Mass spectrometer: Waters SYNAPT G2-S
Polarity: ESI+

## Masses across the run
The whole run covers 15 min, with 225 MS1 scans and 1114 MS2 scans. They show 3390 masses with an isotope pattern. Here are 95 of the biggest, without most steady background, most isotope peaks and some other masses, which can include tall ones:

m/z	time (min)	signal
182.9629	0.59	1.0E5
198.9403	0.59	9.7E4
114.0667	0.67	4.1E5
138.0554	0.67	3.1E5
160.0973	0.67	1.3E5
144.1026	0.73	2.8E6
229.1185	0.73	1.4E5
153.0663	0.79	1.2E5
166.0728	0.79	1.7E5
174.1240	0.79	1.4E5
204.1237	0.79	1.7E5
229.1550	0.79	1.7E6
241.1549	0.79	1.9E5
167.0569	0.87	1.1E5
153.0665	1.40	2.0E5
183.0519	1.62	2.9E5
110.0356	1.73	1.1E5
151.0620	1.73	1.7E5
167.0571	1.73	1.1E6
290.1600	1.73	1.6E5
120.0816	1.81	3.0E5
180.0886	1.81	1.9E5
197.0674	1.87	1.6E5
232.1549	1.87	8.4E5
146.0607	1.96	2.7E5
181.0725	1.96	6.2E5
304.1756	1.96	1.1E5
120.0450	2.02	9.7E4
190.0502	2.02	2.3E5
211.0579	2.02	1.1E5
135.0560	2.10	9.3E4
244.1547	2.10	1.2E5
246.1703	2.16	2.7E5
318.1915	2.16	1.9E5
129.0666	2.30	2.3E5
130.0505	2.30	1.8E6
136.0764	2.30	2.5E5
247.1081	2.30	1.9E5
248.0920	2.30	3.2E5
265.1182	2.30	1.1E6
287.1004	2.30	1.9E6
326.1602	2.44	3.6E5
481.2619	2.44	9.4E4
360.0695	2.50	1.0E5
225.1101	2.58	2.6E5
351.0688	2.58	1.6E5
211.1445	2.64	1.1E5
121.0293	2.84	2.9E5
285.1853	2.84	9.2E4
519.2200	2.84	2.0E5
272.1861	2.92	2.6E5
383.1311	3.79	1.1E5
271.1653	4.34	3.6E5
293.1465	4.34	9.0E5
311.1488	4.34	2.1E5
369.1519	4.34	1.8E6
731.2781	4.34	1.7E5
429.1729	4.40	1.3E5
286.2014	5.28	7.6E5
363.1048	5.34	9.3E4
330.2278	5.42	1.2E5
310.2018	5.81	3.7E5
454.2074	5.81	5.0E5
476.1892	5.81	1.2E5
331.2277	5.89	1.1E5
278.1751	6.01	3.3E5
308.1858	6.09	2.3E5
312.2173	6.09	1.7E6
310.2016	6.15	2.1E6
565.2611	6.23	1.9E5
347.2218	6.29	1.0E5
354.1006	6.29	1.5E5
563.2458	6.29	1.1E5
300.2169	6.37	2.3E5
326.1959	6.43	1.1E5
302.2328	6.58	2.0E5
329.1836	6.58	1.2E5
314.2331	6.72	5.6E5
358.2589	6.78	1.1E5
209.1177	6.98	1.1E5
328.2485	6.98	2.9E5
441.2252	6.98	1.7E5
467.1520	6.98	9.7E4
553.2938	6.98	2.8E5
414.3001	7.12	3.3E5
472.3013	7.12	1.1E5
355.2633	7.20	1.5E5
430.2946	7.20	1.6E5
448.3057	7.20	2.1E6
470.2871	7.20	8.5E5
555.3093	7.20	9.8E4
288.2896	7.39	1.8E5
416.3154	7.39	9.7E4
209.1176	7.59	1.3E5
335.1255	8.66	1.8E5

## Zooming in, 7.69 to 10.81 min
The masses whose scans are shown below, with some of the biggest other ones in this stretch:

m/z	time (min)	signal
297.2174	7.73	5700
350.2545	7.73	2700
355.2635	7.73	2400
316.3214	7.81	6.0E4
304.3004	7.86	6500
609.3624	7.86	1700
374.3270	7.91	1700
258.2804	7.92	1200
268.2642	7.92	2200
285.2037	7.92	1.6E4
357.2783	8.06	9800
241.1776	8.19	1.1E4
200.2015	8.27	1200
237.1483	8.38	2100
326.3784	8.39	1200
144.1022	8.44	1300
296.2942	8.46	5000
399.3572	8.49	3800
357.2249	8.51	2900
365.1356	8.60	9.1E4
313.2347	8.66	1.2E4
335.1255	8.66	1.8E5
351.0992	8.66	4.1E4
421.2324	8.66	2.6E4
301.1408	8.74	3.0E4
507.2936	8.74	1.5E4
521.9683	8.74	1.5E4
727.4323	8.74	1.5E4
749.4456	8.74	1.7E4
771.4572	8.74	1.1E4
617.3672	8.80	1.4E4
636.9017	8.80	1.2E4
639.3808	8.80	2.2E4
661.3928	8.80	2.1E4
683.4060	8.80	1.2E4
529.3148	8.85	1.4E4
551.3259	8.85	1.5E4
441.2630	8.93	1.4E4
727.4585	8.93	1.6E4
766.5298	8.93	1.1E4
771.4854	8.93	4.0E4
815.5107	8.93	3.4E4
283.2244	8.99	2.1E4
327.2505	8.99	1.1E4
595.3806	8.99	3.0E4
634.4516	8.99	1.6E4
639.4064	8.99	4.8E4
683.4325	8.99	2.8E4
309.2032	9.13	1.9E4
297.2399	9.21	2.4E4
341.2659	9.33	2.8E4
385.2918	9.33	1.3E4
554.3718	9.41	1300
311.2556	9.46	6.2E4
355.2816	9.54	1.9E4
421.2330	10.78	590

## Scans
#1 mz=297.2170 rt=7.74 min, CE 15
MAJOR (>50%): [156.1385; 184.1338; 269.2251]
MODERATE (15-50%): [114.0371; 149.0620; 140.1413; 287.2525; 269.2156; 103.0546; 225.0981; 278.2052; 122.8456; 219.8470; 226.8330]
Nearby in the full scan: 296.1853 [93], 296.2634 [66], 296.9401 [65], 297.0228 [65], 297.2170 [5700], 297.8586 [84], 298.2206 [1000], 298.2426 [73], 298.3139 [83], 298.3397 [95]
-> Best ion formula, uncertain: C16H29N2O3+. Much of the strong signal is not assigned to this ion.

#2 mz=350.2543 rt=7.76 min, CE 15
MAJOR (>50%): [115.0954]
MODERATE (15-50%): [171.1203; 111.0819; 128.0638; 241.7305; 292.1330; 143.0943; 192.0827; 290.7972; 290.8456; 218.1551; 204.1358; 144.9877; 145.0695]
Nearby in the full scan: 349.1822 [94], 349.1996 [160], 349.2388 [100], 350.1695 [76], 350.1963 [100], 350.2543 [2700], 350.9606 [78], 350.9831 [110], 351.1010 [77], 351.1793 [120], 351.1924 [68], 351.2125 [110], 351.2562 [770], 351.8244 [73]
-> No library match. No formula scored well. Low-mass fragments fit 111.0819 C7H11O+.

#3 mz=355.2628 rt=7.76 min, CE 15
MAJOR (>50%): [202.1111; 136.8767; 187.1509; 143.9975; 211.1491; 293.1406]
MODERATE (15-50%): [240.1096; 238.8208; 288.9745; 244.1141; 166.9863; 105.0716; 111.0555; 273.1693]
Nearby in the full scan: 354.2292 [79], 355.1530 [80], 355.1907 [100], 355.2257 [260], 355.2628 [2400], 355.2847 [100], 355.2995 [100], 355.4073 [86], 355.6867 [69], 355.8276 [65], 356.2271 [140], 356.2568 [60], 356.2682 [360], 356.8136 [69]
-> The ion is C24H35O2+. This scan alone may not settle the call. Much of the strong signal is not assigned to this ion.

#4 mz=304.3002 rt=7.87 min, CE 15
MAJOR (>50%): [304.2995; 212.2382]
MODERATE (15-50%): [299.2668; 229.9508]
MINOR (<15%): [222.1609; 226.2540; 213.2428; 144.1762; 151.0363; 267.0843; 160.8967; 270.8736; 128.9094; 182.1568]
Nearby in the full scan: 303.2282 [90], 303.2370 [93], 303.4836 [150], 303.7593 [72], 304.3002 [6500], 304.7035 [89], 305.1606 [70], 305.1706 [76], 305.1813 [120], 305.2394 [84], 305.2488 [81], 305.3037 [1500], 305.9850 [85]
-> [M]+ of C21H38N; a weak lead is Benzododecinium, CCCCCCCCCCCC[N+](C)(C)Cc1ccccc1 or something close to it. Likely class: Benzene and substituted derivatives.
Fragment ions:
- 304.2995 C21H38N+ precursor
- 226.2540 C15H32N+ (loss of C6H6)
- 212.2382 C14H30N+ (loss of C7H8)
- 144.1762 C9H22N+

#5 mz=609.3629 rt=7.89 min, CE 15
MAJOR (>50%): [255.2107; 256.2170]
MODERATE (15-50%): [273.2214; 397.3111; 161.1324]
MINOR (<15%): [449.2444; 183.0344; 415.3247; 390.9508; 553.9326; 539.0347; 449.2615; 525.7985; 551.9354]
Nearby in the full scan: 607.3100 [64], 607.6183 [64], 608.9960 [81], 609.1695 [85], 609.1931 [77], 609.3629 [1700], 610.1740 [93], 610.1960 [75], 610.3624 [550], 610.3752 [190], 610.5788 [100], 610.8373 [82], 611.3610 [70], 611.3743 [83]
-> Best ion formula, uncertain: C33H53O10+.
Fragment ions:
- 415.3247 C27H43O3+
- 397.3111 C27H41O2+
- 273.2214 C19H29O+
- 255.2107 C19H27+
- 161.1324 C12H17+

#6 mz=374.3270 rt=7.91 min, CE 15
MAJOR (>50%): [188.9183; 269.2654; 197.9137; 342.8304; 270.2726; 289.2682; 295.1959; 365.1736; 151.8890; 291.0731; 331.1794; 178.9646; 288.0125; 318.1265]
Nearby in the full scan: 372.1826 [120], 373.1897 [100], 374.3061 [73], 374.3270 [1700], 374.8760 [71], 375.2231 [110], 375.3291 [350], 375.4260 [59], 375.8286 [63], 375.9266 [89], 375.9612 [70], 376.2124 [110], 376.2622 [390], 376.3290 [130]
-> Best ion formula, uncertain: C21H44NO4+. This scan alone may not settle the call. Much of the strong signal is not assigned to this ion.

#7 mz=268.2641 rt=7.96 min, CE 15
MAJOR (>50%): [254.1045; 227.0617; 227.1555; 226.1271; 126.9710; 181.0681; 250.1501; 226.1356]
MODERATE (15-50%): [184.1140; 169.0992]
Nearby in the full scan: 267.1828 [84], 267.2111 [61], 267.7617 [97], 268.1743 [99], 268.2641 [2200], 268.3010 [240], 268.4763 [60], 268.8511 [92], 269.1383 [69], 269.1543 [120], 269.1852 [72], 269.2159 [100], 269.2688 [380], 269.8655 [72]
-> Best ion formula, uncertain: C17H34NO+. Possibly formed in the source. Much of the strong signal is not assigned to this ion.

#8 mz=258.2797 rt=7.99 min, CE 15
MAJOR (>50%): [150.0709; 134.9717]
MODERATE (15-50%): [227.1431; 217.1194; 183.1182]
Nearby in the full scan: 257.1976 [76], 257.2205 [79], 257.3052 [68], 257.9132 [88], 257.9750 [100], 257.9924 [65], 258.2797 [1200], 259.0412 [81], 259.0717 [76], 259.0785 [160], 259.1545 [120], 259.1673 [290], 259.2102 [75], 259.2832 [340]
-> Best ion formula, uncertain: C16H36NO+. This scan alone may not settle the call. Much of the strong signal is not assigned to this ion. The spectrum may be mixed.

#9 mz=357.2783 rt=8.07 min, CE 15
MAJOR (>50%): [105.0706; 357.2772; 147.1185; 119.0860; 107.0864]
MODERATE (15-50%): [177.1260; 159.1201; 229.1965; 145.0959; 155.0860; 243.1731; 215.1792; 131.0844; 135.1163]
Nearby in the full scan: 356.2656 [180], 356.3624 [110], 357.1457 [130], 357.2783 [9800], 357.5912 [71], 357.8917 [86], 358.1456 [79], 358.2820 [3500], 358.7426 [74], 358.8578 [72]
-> Best ion formula, uncertain: C24H37O2+.

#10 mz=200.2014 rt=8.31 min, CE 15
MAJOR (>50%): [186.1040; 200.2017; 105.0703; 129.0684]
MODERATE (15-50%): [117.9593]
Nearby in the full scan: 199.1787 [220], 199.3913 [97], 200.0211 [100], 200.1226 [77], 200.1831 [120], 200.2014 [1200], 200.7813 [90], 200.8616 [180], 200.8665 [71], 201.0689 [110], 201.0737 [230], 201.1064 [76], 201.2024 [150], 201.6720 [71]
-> Best ion formula, uncertain: C12H26NO+. This scan alone may not settle the call. Much of the strong signal is not assigned to this ion. The spectrum may be mixed.

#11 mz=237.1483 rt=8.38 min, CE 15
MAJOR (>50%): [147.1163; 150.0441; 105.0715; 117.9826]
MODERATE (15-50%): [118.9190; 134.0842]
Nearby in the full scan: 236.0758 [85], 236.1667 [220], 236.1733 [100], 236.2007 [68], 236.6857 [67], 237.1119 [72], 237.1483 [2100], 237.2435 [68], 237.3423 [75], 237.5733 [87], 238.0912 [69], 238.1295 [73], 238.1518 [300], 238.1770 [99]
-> Best ion formula, uncertain: C14H21O3+. Much of the strong signal is not assigned to this ion.

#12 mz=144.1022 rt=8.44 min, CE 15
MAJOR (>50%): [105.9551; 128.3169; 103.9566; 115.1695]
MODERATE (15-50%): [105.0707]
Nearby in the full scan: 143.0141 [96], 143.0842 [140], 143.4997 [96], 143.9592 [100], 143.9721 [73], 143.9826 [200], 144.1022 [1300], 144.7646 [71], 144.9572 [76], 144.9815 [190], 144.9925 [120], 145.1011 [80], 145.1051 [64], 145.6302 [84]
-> Best ion formula, uncertain: C7H14NO2+. Much of the strong signal is not assigned to this ion. The spectrum may be mixed.

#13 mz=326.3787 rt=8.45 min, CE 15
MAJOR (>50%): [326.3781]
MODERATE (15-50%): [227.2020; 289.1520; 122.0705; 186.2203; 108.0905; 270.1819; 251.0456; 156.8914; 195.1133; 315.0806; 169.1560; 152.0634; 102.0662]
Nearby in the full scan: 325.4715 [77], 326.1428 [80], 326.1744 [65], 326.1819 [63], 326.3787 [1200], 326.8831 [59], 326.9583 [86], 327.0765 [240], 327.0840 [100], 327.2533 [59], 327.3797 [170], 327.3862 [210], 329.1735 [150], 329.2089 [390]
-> Best ion formula, uncertain: C22H48N+. This scan alone may not settle the call. Much of the strong signal is not assigned to this ion. The spectrum may be mixed.

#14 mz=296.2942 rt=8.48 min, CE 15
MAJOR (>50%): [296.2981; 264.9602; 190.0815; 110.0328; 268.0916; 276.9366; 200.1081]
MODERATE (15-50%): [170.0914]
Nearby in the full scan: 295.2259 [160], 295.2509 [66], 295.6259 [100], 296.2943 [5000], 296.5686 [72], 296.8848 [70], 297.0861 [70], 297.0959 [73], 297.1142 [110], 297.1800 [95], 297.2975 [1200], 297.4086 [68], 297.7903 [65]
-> Best ion formula, uncertain: C19H38NO+. Possibly formed in the source. Much of the strong signal is not assigned to this ion.

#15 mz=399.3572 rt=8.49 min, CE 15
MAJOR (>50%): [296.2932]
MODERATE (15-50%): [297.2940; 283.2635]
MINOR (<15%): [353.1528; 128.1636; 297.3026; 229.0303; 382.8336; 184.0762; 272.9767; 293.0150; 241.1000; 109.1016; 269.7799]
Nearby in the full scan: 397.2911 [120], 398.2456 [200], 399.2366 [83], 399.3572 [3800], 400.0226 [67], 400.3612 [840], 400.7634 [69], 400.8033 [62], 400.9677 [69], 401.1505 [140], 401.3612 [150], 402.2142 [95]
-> C23H47N2O3+; most likely C23H46N2O3 as [M+H]+. No structure assigned.
Fragment ions:
- 296.2932 C19H38NO+
- 283.2635 C18H35O2+
- 109.1016 C8H13+
Ranked candidates for C23H46N2O3 [M+H]+:
- pendecamaine, CCCCCCCCCCCCCCCC(=O)NCCC[N+](C)(C)CC(=O)[O-], p=49%
- other, p=51%

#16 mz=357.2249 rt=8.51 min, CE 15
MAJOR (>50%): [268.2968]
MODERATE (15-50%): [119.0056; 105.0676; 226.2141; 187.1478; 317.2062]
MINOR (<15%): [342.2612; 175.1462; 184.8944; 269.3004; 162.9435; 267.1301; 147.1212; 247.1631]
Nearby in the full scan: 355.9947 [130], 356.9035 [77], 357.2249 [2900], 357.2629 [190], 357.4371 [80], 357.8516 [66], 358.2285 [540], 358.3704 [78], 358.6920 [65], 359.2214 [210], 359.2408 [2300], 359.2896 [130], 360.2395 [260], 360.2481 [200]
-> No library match. No formula scored well.

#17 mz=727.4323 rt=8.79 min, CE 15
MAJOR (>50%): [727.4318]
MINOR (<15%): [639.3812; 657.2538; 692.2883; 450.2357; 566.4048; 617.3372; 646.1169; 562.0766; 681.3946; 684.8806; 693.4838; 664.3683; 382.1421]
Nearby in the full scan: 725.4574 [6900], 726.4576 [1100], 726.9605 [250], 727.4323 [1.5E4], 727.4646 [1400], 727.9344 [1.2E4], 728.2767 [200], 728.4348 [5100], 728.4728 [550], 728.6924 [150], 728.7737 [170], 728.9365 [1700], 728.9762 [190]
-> Likely multiply charged ion. Another ion of the same compound would help confirm this. The spectrum may be mixed.

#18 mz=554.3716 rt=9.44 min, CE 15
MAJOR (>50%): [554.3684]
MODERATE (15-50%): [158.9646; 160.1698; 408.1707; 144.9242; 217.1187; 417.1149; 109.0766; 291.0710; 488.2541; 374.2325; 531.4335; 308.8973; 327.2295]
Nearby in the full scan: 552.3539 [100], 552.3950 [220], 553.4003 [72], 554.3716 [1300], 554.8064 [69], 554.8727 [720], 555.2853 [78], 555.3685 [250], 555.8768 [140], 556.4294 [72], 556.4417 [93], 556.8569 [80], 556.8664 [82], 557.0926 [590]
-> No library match. No formula scored well. Low-mass fragments fit 160.1698 C9H22NO+, 109.0766 C6H9N2+. The spectrum may be mixed.

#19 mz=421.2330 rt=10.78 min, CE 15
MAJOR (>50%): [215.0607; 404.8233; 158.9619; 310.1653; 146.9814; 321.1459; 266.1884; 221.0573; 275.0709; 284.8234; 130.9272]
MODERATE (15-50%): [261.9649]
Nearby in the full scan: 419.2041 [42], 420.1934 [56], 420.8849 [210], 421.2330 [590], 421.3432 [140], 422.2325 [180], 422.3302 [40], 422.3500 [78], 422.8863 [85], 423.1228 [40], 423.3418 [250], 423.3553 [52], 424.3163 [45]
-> Tentatively Tri(butoxyethyl)phosphate, CCCCOCCOP(=O)(OCCOCCCC)OCCOCCCC (C18H39O7P, [M+Na]+). The spectrum may be mixed.

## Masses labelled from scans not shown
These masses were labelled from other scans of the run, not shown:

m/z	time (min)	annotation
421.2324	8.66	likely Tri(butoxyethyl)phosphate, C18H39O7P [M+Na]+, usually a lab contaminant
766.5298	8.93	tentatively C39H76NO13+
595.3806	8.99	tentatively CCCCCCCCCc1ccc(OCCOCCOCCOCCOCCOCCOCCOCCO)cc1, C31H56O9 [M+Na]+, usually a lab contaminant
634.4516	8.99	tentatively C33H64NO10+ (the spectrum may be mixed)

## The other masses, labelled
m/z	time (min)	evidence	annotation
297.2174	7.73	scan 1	tentatively C16H29N2O3+ (the spectrum may be mixed)
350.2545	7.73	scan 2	not assigned
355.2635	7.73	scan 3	probably C24H35O2+ (the spectrum may be mixed)
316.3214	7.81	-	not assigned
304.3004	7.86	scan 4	tentatively Benzododecinium or an isomer, C21H38N [M]+, usually a lab contaminant
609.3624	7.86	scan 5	tentatively C33H53O10+
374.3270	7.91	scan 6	tentatively C21H44NO4+ (the spectrum may be mixed)
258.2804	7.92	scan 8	tentatively C16H36NO+ (the spectrum may be mixed)
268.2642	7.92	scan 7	tentatively C17H34NO+ (the spectrum may be mixed)
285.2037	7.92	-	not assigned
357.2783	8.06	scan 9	tentatively C24H37O2+
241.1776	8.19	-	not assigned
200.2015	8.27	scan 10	tentatively C12H26NO+ (the spectrum may be mixed)
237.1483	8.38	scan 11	tentatively C14H21O3+ (the spectrum may be mixed)
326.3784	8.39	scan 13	tentatively C22H48N+ (the spectrum may be mixed)
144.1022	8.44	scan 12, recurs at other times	tentatively C7H14NO2+ (the spectrum may be mixed) (perhaps background, or a peak's tail)
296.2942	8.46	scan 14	tentatively C19H38NO+ (the spectrum may be mixed)
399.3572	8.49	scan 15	probably C23H46N2O3 [M+H]+
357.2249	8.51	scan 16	not assigned
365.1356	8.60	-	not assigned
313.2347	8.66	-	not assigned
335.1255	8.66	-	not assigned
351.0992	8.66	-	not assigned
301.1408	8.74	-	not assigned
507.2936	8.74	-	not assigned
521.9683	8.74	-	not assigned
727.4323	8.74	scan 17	probably a multiply charged ion, in a PEG-type series, so probably a contaminant
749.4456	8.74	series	likely an ethoxylated polymer, one of a series 44.026 Da apart in neutral mass
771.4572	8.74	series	likely an ethoxylated polymer, one of a series 44.026 Da apart in neutral mass
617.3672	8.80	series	likely an ethoxylated polymer, one of a series 44.026 Da apart in neutral mass
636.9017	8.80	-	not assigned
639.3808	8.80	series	likely an ethoxylated polymer, one of a series 44.026 Da apart in neutral mass
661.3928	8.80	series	likely an ethoxylated polymer, one of a series 44.026 Da apart in neutral mass
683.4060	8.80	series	likely an ethoxylated polymer, one of a series 44.026 Da apart in neutral mass
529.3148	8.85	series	likely an ethoxylated polymer, one of a series 44.026 Da apart in neutral mass
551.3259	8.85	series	likely an ethoxylated polymer, one of a series 44.026 Da apart in neutral mass
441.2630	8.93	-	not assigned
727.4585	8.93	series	likely an ethoxylated polymer, one of a series 44.026 Da apart in neutral mass
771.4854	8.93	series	likely an ethoxylated polymer, one of a series 44.026 Da apart in neutral mass
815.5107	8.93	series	likely an ethoxylated polymer, one of a series 44.026 Da apart in neutral mass
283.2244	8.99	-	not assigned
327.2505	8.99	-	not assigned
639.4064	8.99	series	likely an ethoxylated polymer, one of a series 44.026 Da apart in neutral mass
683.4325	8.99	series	likely an ethoxylated polymer, one of a series 44.026 Da apart in neutral mass
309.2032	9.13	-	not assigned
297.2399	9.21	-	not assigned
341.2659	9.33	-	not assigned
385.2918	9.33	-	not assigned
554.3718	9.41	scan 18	not assigned
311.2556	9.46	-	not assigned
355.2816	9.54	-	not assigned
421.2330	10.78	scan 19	tentatively Tri(butoxyethyl)phosphate, C18H39O7P [M+Na]+ (the spectrum may be mixed), usually a lab contaminant